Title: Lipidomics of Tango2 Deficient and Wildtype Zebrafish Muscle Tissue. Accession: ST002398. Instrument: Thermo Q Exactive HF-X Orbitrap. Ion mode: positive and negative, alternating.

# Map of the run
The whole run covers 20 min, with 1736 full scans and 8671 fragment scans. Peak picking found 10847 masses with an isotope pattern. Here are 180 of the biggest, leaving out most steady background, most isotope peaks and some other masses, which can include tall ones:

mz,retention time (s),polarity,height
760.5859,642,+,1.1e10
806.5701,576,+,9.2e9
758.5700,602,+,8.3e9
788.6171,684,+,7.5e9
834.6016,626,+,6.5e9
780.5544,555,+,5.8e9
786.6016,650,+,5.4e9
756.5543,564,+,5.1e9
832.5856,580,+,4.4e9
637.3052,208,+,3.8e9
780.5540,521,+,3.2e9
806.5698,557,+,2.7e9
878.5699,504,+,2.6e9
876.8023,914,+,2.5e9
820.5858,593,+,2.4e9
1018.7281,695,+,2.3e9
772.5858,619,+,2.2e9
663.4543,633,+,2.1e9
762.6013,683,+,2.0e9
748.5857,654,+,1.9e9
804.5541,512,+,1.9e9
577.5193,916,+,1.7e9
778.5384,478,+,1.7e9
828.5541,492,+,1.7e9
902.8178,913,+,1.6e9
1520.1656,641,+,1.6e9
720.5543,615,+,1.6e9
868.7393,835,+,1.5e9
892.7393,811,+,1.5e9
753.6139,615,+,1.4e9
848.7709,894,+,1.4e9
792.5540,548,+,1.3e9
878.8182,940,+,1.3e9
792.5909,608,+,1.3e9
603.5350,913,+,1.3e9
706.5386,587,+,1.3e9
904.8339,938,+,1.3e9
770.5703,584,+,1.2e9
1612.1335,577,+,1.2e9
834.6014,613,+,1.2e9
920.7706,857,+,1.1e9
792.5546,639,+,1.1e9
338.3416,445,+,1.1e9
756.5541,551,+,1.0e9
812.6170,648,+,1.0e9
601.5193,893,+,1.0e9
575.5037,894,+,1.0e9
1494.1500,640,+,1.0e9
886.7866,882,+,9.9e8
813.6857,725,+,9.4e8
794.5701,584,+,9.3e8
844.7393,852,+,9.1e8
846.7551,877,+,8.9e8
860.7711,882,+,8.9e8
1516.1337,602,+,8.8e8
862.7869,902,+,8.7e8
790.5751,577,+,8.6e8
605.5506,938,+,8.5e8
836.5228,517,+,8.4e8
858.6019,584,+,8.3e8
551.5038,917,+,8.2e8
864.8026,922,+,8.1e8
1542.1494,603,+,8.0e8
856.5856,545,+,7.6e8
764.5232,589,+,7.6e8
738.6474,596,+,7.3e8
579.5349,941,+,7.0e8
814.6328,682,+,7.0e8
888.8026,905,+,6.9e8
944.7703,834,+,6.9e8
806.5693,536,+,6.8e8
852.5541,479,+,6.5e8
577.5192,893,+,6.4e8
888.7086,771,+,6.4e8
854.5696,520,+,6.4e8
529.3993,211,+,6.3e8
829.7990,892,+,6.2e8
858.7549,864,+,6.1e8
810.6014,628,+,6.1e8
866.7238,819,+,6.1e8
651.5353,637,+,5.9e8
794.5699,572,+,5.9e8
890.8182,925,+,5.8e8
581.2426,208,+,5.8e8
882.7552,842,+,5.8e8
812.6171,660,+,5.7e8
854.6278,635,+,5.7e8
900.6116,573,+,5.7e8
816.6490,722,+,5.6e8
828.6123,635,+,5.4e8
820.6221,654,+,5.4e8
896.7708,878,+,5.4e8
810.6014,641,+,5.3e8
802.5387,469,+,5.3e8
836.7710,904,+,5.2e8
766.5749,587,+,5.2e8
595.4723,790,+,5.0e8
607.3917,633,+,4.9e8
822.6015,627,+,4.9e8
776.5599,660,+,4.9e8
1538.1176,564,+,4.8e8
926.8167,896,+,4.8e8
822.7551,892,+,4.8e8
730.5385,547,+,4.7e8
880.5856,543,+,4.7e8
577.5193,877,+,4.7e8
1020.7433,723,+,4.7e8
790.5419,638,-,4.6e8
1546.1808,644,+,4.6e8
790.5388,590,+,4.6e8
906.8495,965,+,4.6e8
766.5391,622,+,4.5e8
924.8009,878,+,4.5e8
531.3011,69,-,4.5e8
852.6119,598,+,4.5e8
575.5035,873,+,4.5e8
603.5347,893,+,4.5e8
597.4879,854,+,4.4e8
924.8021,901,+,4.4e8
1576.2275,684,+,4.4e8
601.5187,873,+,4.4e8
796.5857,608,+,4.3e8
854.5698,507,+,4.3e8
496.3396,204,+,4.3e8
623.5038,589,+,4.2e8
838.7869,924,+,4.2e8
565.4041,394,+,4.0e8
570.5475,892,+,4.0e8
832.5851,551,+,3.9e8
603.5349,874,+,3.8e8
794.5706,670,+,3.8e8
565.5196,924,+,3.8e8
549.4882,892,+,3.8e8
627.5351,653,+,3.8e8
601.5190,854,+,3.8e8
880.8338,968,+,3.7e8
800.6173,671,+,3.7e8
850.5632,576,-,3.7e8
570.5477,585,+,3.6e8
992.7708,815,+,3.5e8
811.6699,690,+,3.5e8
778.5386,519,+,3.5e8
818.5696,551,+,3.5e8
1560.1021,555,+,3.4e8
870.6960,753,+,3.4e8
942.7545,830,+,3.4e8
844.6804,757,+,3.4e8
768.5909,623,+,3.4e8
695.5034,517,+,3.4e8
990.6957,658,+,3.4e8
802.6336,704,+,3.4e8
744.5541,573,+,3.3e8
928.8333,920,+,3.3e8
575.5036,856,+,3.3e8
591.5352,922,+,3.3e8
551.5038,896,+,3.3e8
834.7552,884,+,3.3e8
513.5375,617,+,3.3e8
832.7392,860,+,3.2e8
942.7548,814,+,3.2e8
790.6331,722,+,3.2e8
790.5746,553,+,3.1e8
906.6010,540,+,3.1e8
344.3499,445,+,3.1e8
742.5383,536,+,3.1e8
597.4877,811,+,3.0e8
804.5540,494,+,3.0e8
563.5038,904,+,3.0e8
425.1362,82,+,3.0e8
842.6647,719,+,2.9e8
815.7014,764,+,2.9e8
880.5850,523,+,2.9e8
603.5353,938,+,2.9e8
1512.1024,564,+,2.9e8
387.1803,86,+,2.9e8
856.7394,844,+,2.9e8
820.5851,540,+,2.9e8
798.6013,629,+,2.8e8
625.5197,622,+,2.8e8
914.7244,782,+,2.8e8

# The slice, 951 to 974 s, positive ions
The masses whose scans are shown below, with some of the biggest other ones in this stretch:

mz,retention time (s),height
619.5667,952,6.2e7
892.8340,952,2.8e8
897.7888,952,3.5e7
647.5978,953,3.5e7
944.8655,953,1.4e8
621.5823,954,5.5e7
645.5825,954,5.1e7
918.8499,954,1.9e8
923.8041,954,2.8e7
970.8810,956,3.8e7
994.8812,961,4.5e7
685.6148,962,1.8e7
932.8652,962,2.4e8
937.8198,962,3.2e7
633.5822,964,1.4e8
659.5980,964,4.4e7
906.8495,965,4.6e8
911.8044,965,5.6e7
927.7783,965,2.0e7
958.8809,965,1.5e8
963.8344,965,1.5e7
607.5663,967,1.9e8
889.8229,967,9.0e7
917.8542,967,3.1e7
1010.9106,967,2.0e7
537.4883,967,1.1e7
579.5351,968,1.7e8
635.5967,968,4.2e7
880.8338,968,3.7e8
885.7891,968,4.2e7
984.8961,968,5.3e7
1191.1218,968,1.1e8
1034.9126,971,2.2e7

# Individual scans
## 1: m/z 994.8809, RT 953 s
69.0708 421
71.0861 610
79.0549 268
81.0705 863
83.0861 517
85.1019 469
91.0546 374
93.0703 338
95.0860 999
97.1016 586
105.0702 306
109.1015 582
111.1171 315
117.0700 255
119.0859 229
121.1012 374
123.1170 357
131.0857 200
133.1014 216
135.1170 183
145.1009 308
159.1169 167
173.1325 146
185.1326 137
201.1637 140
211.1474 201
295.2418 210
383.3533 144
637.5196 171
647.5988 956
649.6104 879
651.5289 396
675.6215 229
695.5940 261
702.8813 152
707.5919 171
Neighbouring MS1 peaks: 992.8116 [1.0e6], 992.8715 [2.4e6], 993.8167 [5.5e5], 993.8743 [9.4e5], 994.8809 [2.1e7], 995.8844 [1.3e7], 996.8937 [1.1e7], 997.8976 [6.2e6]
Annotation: Ion formula C64H116NO6+; adduct and structure open. (p = 0.99). Likely class: Glycerolipids.
Fragment ions:
  69.0708 = C5H9+
  71.0861 = C5H11+
  79.0549 = C6H7+
  81.0705 = C6H9+
  83.0861 = C6H11+
  85.1019 = C6H13+
  91.0546 = C7H7+
  93.0703 = C7H9+
  95.0860 = C7H11+
  97.1016 = C7H13+
  105.0702 = C8H9+
  109.1015 = C8H13+
  111.1171 = C8H15+
  117.0700 = C9H9+
  119.0859 = C9H11+
  121.1012 = C9H13+
  123.1170 = C9H15+
  131.0857 = C10H11+
  133.1014 = C10H13+
  135.1170 = C10H15+
  145.1009 = C11H13+
  159.1169 = C12H15+
  173.1325 = C13H17+
  185.1326 = C14H17+
  201.1637 = C15H21+
  383.3533 = C24H47O3+
  637.5196 = C42H69O4+
  647.5988 = C42H79O4+
  675.6215 = C43H81NO4+•

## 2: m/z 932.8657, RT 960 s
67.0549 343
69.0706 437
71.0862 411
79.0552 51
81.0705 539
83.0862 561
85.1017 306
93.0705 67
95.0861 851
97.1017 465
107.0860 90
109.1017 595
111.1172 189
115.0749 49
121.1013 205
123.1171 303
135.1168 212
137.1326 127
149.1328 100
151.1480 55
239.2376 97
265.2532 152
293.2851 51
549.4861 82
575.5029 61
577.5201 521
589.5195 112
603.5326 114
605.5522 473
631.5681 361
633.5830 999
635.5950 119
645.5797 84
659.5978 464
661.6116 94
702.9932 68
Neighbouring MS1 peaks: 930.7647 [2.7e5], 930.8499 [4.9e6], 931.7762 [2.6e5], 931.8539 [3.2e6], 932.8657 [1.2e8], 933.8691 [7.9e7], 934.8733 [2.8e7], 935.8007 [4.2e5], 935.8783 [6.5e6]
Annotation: [M+NH4]+ of TG 56:2, C59H110O6 (rule-based lipid annotation).
Fragment ions:
  67.0549 = C5H7+
  69.0706 = C5H9+
  71.0862 = C5H11+
  79.0552 = C6H7+
  81.0705 = C6H9+
  83.0862 = C6H11+
  85.1017 = C6H13+
  93.0705 = C7H9+
  95.0861 = C7H11+
  97.1017 = C7H13+
  107.0860 = C8H11+
  109.1017 = C8H13+
  111.1172 = C8H15+
  115.0749 = C6H11O2+
  121.1013 = C9H13+
  123.1171 = C9H15+
  135.1168 = C10H15+
  137.1326 = C10H17+
  149.1328 = C11H17+
  151.1480 = C11H19+
  239.2376 = C16H31O+
  265.2532 = C18H33O+
  293.2851 = C20H37O+
  577.5201 = C37H69O4+
  589.5195 = C38H69O4+
  605.5522 = C39H73O4+
  631.5681 = C41H75O4+
  633.5830 = C41H77O4+
  659.5978 = C43H79O4+

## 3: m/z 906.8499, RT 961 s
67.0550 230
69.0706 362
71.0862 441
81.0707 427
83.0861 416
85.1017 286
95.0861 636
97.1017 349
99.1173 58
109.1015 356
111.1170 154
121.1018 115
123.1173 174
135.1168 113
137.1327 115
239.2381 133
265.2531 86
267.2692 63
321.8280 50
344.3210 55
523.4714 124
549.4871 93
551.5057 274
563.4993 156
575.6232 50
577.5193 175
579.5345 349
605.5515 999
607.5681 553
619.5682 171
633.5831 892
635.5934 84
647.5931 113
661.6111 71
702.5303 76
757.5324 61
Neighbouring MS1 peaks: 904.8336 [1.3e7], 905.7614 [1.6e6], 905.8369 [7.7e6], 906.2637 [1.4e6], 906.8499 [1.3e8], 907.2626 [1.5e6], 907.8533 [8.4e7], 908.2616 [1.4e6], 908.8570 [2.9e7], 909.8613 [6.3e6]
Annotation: [M+NH4]+ of TG 54:1, C57H108O6 (rule-based lipid annotation).
Fragment ions:
  67.0550 = C5H7+
  69.0706 = C5H9+
  71.0862 = C5H11+
  81.0707 = C6H9+
  83.0861 = C6H11+
  85.1017 = C6H13+
  95.0861 = C7H11+
  97.1017 = C7H13+
  99.1173 = C7H15+
  109.1015 = C8H13+
  111.1170 = C8H15+
  121.1018 = C9H13+
  123.1173 = C9H15+
  135.1168 = C10H15+
  137.1327 = C10H17+
  239.2381 = C16H31O+
  265.2531 = C18H33O+
  267.2692 = C18H35O+
  551.5057 = C35H67O4+
  577.5193 = C37H69O4+
  579.5345 = C37H71O4+
  605.5515 = C39H73O4+
  607.5681 = C39H75O4+
  619.5682 = C40H75O4+
  633.5831 = C41H77O4+

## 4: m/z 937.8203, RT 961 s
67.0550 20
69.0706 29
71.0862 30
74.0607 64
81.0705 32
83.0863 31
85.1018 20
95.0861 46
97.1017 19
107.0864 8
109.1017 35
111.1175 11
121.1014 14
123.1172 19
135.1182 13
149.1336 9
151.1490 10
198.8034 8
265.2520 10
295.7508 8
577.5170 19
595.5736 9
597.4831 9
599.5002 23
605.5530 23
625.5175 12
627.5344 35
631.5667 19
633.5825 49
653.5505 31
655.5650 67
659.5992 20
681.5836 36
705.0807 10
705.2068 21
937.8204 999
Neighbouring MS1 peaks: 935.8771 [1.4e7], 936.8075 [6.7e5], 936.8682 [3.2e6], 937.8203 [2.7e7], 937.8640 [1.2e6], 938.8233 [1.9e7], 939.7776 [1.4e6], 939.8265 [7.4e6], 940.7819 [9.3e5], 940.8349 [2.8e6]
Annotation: Comes out with scan 2, and the two masses fit one molecule, C59H110O6, as [M+NH4]+ there and [M+Na]+ here. That would make the ion C59H110NaO6+.
Fragment ions:
  67.0550 = C5H7+
  69.0706 = C5H9+
  71.0862 = C5H11+
  81.0705 = C6H9+
  83.0863 = C6H11+
  85.1018 = C6H13+
  95.0861 = C7H11+
  97.1017 = C7H13+
  107.0864 = C8H11+
  109.1017 = C8H13+
  111.1175 = C8H15+
  121.1014 = C9H13+
  123.1172 = C9H15+
  135.1182 = C10H15+
  149.1336 = C11H17+
  151.1490 = C11H19+
  265.2520 = C16H34NaO+
  577.5170 = C35H70NaO4+
  625.5175 = C39H70NaO4+
  653.5505 = C41H74NaO4+
  655.5650 = C41H76NaO4+
  681.5836 = C43H78NaO4+
  937.8204 = C59H110NaO6+ precursor

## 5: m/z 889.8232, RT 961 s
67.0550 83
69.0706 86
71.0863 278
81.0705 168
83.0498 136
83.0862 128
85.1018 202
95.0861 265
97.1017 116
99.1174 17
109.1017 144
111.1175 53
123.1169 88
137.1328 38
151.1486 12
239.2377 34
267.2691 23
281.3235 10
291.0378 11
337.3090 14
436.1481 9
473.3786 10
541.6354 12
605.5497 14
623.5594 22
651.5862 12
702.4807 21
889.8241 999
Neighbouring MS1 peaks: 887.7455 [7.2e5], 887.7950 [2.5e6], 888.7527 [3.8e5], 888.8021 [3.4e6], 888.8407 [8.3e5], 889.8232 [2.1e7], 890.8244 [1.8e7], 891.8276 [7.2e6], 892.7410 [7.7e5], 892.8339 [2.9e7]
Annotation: Comes out with scan 3, and the two masses fit one molecule, C57H108O6, as [M+NH4]+ there and [M+H]+ here. The ion is then C57H109O6+.
Fragment ions:
  67.0550 = C5H7+
  69.0706 = C5H9+
  71.0863 = C5H11+
  81.0705 = C6H9+
  83.0498 = C5H7O+
  83.0862 = C6H11+
  85.1018 = C6H13+
  95.0861 = C7H11+
  97.1017 = C7H13+
  99.1174 = C7H15+
  109.1017 = C8H13+
  111.1175 = C8H15+
  123.1169 = C9H15+
  137.1328 = C10H17+
  151.1486 = C11H19+
  239.2377 = C16H31O+
  267.2691 = C18H35O+
  889.8241 = C57H109O6+ precursor

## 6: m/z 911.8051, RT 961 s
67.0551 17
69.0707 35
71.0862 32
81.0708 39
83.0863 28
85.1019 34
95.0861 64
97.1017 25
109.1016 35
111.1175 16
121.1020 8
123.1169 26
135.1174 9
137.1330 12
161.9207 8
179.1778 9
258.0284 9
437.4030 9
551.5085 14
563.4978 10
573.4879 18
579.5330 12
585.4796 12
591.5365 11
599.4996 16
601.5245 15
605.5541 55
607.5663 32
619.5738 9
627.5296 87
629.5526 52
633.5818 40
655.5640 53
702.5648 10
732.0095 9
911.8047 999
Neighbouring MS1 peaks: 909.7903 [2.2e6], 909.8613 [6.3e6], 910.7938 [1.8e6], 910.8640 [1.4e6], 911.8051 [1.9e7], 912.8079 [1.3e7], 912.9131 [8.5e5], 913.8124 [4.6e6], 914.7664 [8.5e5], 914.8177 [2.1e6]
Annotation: Appears at about the same time as scan 3, and the two masses fit one molecule, C57H108O6, as [M+NH4]+ there and [M+Na]+ here. So this ion is probably C57H108NaO6+.
Fragment ions:
  67.0551 = C5H7+
  69.0707 = C5H9+
  71.0862 = C5H11+
  81.0708 = C6H9+
  83.0863 = C6H11+
  85.1019 = C6H13+
  95.0861 = C7H11+
  97.1017 = C7H13+
  109.1016 = C8H13+
  111.1175 = C8H15+
  121.1020 = C9H13+
  123.1169 = C9H15+
  135.1174 = C10H15+
  137.1330 = C10H17+
  579.5330 = C35H72NaO4+
  605.5541 = C39H73O4+
  655.5640 = C41H76NaO4+
  911.8047 = C57H108NaO6+ precursor

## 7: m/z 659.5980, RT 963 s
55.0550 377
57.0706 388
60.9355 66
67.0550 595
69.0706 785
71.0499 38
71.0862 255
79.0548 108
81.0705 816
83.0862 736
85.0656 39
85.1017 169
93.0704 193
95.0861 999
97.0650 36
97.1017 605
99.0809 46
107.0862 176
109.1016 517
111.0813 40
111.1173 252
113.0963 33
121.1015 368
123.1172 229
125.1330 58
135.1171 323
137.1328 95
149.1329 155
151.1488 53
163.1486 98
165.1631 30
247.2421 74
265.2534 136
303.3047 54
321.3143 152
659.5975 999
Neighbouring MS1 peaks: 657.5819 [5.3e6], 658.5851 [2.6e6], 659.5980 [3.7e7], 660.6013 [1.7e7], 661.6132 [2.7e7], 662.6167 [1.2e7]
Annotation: Appears at about the same time as scan 2, whose fragments include this mass, so it may be a piece broken off in the ion source. From this scan alone: Ion formula C43H79O4+; adduct and structure open. (p = 0.99). Likely class: Glycerolipids.
Fragment ions:
  55.0550 = C4H7+
  57.0706 = C4H9+
  67.0550 = C5H7+
  69.0706 = C5H9+
  71.0862 = C5H11+
  79.0548 = C6H7+
  81.0705 = C6H9+
  83.0862 = C6H11+
  85.1017 = C6H13+
  93.0704 = C7H9+
  95.0861 = C7H11+
  97.1017 = C7H13+
  99.0809 = C6H11O+
  107.0862 = C8H11+
  109.1016 = C8H13+
  111.1173 = C8H15+
  121.1015 = C9H13+
  123.1172 = C9H15+
  125.1330 = C9H17+
  135.1171 = C10H15+
  137.1328 = C10H17+
  149.1329 = C11H17+
  151.1488 = C11H19+
  163.1486 = C12H19+
  247.2421 = C18H31+
  265.2534 = C18H33O+
  303.3047 = C22H39+
  659.5975 = C43H79O4+ precursor

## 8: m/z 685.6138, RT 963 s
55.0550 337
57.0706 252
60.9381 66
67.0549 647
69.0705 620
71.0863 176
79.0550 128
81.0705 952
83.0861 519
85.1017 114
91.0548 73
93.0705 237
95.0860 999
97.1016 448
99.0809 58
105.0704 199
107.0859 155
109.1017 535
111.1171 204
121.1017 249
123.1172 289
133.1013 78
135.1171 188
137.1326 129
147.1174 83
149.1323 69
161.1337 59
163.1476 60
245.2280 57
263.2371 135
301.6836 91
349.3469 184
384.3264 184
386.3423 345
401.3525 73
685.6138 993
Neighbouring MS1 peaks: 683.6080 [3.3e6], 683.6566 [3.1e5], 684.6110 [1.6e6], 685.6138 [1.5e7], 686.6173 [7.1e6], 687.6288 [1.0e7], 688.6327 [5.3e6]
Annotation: C45H81O4+; most likely C45H82O5 as [M+H-H2O]+. No structure assigned. (p = 0.87). Likely class: Glycerolipids.
Fragment ions:
  55.0550 = C4H7+
  57.0706 = C4H9+
  67.0549 = C5H7+
  69.0705 = C5H9+
  71.0863 = C5H11+
  79.0550 = C6H7+
  81.0705 = C6H9+
  83.0861 = C6H11+
  85.1017 = C6H13+
  91.0548 = C7H7+
  93.0705 = C7H9+
  95.0860 = C7H11+
  97.1016 = C7H13+
  99.0809 = C6H11O+
  105.0704 = C8H9+
  107.0859 = C8H11+
  109.1017 = C8H13+
  111.1171 = C8H15+
  121.1017 = C9H13+
  123.1172 = C9H15+
  133.1013 = C10H13+
  135.1171 = C10H15+
  137.1326 = C10H17+
  147.1174 = C11H15+
  149.1323 = C11H17+
  161.1337 = C12H17+
  245.2280 = C18H29+
  263.2371 = C18H31O+
  349.3469 = C24H45O+
  685.6138 = C45H81O4+ precursor

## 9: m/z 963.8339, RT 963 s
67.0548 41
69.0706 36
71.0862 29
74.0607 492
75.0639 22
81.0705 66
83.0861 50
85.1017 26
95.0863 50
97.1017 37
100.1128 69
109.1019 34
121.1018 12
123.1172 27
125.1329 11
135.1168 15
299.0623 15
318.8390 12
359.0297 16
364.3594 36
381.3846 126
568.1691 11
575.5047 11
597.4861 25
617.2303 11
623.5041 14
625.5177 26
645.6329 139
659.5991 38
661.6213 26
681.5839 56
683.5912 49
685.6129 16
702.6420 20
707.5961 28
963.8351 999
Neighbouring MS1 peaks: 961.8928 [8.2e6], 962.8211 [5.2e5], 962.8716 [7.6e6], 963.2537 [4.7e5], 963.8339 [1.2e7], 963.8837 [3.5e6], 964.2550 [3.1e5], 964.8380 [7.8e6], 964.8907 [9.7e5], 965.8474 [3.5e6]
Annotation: Ion formula C61H112NaO6+; adduct and structure open. Another ion of the same compound would help confirm this.

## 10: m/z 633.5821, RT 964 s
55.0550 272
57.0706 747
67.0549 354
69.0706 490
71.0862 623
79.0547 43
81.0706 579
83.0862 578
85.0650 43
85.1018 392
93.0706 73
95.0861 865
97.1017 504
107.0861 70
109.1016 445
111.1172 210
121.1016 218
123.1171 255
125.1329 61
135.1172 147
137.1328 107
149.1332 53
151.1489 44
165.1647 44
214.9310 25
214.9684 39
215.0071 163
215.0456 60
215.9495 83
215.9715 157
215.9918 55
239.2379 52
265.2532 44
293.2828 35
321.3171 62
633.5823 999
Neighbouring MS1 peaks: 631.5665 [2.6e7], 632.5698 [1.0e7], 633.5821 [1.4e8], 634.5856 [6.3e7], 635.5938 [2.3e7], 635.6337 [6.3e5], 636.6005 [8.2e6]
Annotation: Elutes with scan 2, which has this ion among its fragments, so it may be a piece formed before the scan. Going by this scan only: Ion formula C41H77O4+; adduct and structure open. (p = 0.93). Likely class: Glycerolipids.
Fragment ions:
  55.0550 = C4H7+
  57.0706 = C4H9+
  67.0549 = C5H7+
  69.0706 = C5H9+
  71.0862 = C5H11+
  79.0547 = C6H7+
  81.0706 = C6H9+
  83.0862 = C6H11+
  85.0650 = C5H9O+
  85.1018 = C6H13+
  93.0706 = C7H9+
  95.0861 = C7H11+
  97.1017 = C7H13+
  107.0861 = C8H11+
  109.1016 = C8H13+
  111.1172 = C8H15+
  121.1016 = C9H13+
  123.1171 = C9H15+
  125.1329 = C9H17+
  135.1172 = C10H15+
  137.1328 = C10H17+
  149.1332 = C11H17+
  151.1489 = C11H19+
  165.1647 = C12H21+
  239.2379 = C16H31O+
  265.2532 = C18H33O+
  321.3171 = C22H41O+
  633.5823 = C41H77O4+ precursor

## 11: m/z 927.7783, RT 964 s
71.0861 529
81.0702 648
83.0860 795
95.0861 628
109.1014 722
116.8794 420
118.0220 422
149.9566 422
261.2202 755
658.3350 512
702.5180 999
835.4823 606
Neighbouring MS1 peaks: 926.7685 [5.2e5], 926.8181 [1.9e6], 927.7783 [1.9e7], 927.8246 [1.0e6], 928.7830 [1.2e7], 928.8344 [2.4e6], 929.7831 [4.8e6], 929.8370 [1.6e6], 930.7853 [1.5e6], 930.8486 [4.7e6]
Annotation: Comes out with scan 3, and together they fit one molecule, C57H108O6, as [M+NH4]+ there and [M+K]+ here. So this ion is probably C57H108KO6+.
Fragment ions:
  71.0861 = C5H11+
  81.0702 = C6H9+
  83.0860 = C6H11+
  95.0861 = C7H11+
  109.1014 = C8H13+

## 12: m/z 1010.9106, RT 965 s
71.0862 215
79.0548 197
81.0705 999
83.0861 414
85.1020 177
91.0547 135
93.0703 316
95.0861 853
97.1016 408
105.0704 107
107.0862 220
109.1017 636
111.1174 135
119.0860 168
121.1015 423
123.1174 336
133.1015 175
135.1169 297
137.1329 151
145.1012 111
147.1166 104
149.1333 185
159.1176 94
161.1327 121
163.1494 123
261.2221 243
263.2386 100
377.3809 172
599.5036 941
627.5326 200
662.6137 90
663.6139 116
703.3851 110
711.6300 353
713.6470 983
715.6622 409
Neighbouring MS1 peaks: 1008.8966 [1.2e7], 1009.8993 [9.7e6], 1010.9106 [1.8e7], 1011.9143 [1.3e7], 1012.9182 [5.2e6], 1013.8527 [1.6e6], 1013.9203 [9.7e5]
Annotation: [M+NH4]+ of TG 62:5, C65H116O6 (rule-based lipid annotation). Sum composition; the individual chains are not resolved.
Fragment ions:
  71.0862 = C5H11+
  79.0548 = C6H7+
  81.0705 = C6H9+
  83.0861 = C6H11+
  85.1020 = C6H13+
  91.0547 = C7H7+
  93.0703 = C7H9+
  95.0861 = C7H11+
  97.1016 = C7H13+
  105.0704 = C8H9+
  107.0862 = C8H11+
  109.1017 = C8H13+
  111.1174 = C8H15+
  119.0860 = C9H11+
  121.1015 = C9H13+
  123.1174 = C9H15+
  133.1015 = C10H13+
  135.1169 = C10H15+
  137.1329 = C10H17+
  145.1012 = C11H13+
  147.1166 = C11H15+
  149.1333 = C11H17+
  159.1176 = C12H15+
  161.1327 = C12H17+
  163.1494 = C12H19+
  261.2221 = C18H29O+
  263.2386 = C18H31O+
  377.3809 = C26H49O+
  599.5036 = C39H67O4+
  662.6137 = C42H80NO4+
  711.6300 = C47H83O4+
  713.6470 = C47H85O4+
  715.6622 = C47H87O4+

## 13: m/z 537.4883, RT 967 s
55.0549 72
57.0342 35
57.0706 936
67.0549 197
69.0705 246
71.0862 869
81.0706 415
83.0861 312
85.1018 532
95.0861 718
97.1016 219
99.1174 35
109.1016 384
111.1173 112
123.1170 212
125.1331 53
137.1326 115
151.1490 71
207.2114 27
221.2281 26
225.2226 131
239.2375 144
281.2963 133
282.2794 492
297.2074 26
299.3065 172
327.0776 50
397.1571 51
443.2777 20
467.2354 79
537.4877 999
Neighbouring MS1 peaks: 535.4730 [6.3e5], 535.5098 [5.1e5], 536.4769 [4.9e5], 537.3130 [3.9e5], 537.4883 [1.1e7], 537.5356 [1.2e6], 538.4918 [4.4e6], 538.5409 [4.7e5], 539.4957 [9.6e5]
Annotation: Tentative composition C34H65O4+.
Fragment ions:
  55.0549 = C4H7+
  57.0706 = C4H9+
  67.0549 = C5H7+
  69.0705 = C5H9+
  71.0862 = C5H11+
  81.0706 = C6H9+
  83.0861 = C6H11+
  85.1018 = C6H13+
  95.0861 = C7H11+
  97.1016 = C7H13+
  109.1016 = C8H13+
  111.1173 = C8H15+
  123.1170 = C9H15+
  125.1331 = C9H17+
  137.1326 = C10H17+
  151.1490 = C11H19+
  225.2226 = C15H29O+
  239.2375 = C16H31O+
  537.4877 = C34H65O4+ precursor

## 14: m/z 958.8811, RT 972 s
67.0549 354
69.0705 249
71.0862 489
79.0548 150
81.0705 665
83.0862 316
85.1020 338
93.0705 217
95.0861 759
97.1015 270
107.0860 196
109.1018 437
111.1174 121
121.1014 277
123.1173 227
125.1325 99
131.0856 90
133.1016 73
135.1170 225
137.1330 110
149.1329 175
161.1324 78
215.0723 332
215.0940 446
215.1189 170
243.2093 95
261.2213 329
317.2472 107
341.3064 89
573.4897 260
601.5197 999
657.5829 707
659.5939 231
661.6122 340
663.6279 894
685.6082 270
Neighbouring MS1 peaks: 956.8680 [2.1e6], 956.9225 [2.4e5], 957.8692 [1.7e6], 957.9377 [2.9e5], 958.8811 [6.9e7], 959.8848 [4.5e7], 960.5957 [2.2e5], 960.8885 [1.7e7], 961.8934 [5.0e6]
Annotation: Ion formula C61H116NO6+; adduct and structure open. (p = 0.99). Likely class: Glycerolipids.
Fragment ions:
  67.0549 = C5H7+
  69.0705 = C5H9+
  71.0862 = C5H11+
  79.0548 = C6H7+
  81.0705 = C6H9+
  83.0862 = C6H11+
  85.1020 = C6H13+
  93.0705 = C7H9+
  95.0861 = C7H11+
  97.1015 = C7H13+
  107.0860 = C8H11+
  109.1018 = C8H13+
  111.1174 = C8H15+
  121.1014 = C9H13+
  123.1173 = C9H15+
  125.1325 = C9H17+
  131.0856 = C10H11+
  133.1016 = C10H13+
  135.1170 = C10H15+
  137.1330 = C10H17+
  149.1329 = C11H17+
  161.1324 = C12H17+
  215.0940 = C13H13NO2+•
  261.2213 = C18H29O+
  341.3064 = C21H41O3+
  573.4897 = C37H65O4+
  601.5197 = C39H69O4+
  657.5829 = C43H77O4+

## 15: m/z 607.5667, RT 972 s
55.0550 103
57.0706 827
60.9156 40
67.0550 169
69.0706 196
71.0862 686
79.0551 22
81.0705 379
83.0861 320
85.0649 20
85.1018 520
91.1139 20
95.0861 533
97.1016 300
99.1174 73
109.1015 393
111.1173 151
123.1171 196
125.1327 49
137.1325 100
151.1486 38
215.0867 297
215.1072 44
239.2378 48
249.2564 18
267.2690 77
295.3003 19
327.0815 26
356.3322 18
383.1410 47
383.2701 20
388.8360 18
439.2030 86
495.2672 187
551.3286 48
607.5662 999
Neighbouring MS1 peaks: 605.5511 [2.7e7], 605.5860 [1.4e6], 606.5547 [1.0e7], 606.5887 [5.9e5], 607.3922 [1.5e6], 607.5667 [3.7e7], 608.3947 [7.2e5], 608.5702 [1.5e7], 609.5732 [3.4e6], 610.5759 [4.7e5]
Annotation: Comes out with scan 3, which has this ion among its fragments, so it may be a piece broken off in the ion source. Without that clue: Ion formula C39H75O4+; adduct and structure open. (p = 1.00). Likely class: Glycerolipids.
Fragment ions:
  55.0550 = C4H7+
  57.0706 = C4H9+
  67.0550 = C5H7+
  69.0706 = C5H9+
  71.0862 = C5H11+
  81.0705 = C6H9+
  83.0861 = C6H11+
  85.1018 = C6H13+
  95.0861 = C7H11+
  97.1016 = C7H13+
  99.1174 = C7H15+
  109.1015 = C8H13+
  111.1173 = C8H15+
  123.1171 = C9H15+
  125.1327 = C9H17+
  137.1325 = C10H17+
  151.1486 = C11H19+
  239.2378 = C16H31O+
  267.2690 = C18H35O+
  607.5662 = C39H75O4+ precursor

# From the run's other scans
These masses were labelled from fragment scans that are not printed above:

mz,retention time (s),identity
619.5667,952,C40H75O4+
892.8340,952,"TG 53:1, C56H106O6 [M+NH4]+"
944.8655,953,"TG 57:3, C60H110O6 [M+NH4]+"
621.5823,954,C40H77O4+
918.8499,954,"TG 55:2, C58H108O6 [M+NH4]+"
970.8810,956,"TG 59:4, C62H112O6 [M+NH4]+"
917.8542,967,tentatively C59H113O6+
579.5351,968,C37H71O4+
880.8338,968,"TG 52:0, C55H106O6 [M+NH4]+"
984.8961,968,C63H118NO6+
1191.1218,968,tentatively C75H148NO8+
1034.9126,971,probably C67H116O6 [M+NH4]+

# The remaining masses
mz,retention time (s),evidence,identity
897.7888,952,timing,probably [M+Na]+ of the molecule that gives 892.8340 (TG 53:1)
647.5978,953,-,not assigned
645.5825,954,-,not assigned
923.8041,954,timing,probably [M+Na]+ of the molecule that gives 918.8499 (TG 55:2)
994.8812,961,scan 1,C64H116NO6+
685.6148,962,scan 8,probably C45H82O5 [M+H-H2O]+
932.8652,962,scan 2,"TG 56:2, C59H110O6 [M+NH4]+"
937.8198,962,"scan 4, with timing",probably [M+Na]+ of the molecule that gives 932.8652 (TG 56:2)
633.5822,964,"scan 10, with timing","C41H77O4+, probably an in-source fragment of the molecule that gives 906.8495 (TG 54:1)"
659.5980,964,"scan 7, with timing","C43H79O4+, probably an in-source fragment of the molecule that gives 932.8652 (TG 56:2)"
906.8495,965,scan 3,"TG 54:1, C57H108O6 [M+NH4]+"
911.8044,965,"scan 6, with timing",probably [M+Na]+ of the molecule that gives 906.8495 (TG 54:1)
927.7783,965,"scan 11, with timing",probably [M+K]+ of the molecule that gives 906.8495 (TG 54:1)
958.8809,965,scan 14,C61H116NO6+
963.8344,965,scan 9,probably C61H112NaO6+
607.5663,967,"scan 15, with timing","C39H75O4+, probably an in-source fragment of the molecule that gives 906.8495 (TG 54:1)"
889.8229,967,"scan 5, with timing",probably [M+H]+ of the molecule that gives 906.8495 (TG 54:1)
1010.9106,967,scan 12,"TG 62:5, C65H116O6 [M+NH4]+"
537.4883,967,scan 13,tentatively C34H65O4+
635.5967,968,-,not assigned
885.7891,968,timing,probably [M+Na]+ of the molecule that gives 880.8338 (TG 52:0)

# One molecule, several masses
- At 952 s, 2 masses probably come from one molecule, TG 53:1 (C56H106O6): 892.8340 [M+NH4]+ and 897.7888 [M+Na]+.
- At 954 s, 2 masses probably come from one molecule, TG 55:2 (C58H108O6): 918.8499 [M+NH4]+ and 923.8041 [M+Na]+.
- At 962 s, 3 masses probably come from one molecule, TG 56:2 (C59H110O6): 932.8652 [M+NH4]+, 937.8198 [M+Na]+ and 659.5980 fragment.
- At 965 s, 6 masses probably come from one molecule, TG 54:1 (C57H108O6): 906.8495 [M+NH4]+, 889.8229 [M+H]+, 911.8044 [M+Na]+, 927.7783 [M+K]+, 607.5663 fragment and 633.5822 fragment.
- At 968 s, 2 masses probably come from one molecule, TG 52:0 (C55H106O6): 880.8338 [M+NH4]+ and 885.7891 [M+Na]+.